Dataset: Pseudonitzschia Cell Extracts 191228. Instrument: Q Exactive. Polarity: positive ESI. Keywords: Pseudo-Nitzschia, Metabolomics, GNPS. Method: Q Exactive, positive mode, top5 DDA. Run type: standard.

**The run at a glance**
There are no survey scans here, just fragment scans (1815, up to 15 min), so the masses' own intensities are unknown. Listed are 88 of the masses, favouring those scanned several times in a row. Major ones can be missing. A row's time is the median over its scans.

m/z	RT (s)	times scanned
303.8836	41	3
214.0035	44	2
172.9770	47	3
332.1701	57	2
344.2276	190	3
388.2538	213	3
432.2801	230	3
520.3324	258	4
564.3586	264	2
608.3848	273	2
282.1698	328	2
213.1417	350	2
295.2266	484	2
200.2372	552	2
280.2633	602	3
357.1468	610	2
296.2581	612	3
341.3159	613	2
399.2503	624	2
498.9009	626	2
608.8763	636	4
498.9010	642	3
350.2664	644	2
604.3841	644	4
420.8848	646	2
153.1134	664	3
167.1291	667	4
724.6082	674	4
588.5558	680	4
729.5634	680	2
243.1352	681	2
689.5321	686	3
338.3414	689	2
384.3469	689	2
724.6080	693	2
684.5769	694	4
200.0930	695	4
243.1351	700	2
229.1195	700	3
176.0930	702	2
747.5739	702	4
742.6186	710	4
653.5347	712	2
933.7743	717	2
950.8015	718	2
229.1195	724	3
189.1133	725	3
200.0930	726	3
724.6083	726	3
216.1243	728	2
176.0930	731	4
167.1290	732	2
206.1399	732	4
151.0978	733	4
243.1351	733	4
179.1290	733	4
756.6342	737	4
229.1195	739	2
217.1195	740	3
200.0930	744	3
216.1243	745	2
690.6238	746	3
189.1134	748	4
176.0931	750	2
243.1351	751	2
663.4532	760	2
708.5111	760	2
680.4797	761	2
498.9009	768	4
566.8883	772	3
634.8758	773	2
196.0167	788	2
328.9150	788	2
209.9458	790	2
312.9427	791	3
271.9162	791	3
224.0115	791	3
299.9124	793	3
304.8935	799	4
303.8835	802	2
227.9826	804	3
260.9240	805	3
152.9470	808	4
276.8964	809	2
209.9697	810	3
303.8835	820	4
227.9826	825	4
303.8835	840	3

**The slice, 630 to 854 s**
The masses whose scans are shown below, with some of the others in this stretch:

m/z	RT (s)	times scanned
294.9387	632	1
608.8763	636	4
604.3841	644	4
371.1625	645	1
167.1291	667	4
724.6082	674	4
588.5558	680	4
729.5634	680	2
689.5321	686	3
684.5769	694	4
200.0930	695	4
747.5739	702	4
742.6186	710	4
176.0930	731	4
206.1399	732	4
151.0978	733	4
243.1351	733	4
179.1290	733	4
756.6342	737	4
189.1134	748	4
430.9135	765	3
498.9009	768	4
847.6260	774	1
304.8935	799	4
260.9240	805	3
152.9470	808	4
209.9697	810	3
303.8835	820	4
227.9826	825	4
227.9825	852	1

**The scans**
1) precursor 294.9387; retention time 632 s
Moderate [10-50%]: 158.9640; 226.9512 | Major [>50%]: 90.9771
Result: Likely salt cluster ion. Confidence 0.80.

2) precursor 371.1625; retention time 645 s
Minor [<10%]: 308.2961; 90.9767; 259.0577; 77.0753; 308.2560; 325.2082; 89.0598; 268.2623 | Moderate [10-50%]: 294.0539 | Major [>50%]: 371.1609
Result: Formula: undetermined. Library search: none.

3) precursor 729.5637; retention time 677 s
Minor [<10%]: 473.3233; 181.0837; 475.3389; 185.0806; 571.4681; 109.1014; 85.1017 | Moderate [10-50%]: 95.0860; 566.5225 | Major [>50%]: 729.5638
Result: Best ion formula, uncertain: C43H78NaO7+.
Peaks:
85.1017 C6H13+
95.0860 C7H11+
109.1014 C8H13+
181.0837 C8H14NaO3+
185.0806 C9H13O4+
729.5638 C43H78NaO7+ (precursor)

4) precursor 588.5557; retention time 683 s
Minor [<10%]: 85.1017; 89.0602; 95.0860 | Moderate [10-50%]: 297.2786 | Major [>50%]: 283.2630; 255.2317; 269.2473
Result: A weak lead: MG 32:0;O, C35H70O5, [M+NH4]+. Confidence 0.54.
Peaks:
255.2317 C16H31O2+
269.2473 C17H33O2+
283.2630 C18H35O2+
297.2786 C19H37O2+

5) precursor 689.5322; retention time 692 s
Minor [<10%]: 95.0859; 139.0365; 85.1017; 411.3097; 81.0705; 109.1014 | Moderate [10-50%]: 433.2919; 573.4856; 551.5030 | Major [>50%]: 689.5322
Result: Ion formula C40H74NaO7+; adduct and structure open. Another ion of the same compound would help confirm this. Confidence 0.98.
Peaks:
81.0705 C6H9+
85.1017 C6H13+
95.0859 C7H11+
109.1014 C8H13+
139.0365 C5H8NaO3+
411.3097 C22H44NaO5+
551.5030 C33H68NaO4+ (C7H6O3 lost)
573.4856 C35H66NaO4+ (C5H8O3 lost)
689.5322 C40H74NaO7+ (precursor)

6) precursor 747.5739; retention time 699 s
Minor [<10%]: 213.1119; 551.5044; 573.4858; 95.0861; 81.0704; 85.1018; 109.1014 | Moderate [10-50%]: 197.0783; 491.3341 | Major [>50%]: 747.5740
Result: Best ion formula, uncertain: C43H80NaO8+.
Peaks:
81.0704 C6H9+
85.1018 C6H13+
95.0861 C7H11+
109.1014 C8H13+
197.0783 C8H14NaO4+
213.1119 C11H17O4+
491.3341 C27H48NaO6+
551.5044 C35H67O4+ (C8H13NaO4 lost)
573.4858 C35H66NaO4+ (C8H14O4 lost)
747.5740 C43H80NaO8+ (precursor)

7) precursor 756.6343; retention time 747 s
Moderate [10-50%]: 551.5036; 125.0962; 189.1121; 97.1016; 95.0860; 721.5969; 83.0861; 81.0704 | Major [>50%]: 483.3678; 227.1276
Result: Ion formula C44H86NO8+; adduct and structure open. Confidence 1.00.
Peaks:
81.0704 C6H9+
83.0861 C6H11+
95.0860 C7H11+
97.1016 C7H13+
125.0962 C8H13O+
189.1121 C9H17O4+
227.1276 C12H19O4+
551.5036 C35H67O4+

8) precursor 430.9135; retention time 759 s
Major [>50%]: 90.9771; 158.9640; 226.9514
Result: Likely salt cluster ion. Confidence 0.84.

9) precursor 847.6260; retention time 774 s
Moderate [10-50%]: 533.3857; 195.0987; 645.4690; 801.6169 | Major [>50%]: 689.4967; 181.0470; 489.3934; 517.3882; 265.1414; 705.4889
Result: Formula: undetermined. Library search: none.

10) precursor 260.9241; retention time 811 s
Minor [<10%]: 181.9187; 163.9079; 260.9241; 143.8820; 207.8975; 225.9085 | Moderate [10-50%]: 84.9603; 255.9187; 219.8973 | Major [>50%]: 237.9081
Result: Likely inorganic or metal-containing ion. Confidence 0.80.

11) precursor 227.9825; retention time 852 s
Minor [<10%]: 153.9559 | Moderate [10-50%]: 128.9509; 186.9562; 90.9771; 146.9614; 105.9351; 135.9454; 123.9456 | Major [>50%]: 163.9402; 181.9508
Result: Likely inorganic or metal-containing ion. Confidence 0.80.

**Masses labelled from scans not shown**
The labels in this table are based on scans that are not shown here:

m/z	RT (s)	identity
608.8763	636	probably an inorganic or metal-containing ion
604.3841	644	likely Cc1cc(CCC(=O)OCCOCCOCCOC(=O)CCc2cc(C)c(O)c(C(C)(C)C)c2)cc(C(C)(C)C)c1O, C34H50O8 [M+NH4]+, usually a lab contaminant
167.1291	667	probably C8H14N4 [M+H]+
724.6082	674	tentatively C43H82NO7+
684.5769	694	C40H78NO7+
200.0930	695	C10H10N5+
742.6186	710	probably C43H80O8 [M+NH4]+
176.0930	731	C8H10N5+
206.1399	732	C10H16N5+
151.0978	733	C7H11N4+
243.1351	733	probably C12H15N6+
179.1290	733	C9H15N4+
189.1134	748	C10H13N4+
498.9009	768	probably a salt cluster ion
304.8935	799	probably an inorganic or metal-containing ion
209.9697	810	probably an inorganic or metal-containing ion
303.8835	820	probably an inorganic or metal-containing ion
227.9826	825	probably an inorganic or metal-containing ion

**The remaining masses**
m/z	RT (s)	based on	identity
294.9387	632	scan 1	probably a salt cluster ion
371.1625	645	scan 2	not assigned
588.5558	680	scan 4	tentatively MG 32:0;O, C35H70O5 [M+NH4]+
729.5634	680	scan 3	tentatively C43H78NaO7+
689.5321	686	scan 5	probably C40H74NaO7+
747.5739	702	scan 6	tentatively C43H80NaO8+
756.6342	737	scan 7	C44H86NO8+
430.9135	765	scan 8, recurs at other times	probably a salt cluster ion (perhaps background, or a peak's tail)
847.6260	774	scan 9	not assigned
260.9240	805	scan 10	probably an inorganic or metal-containing ion
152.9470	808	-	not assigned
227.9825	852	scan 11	probably an inorganic or metal-containing ion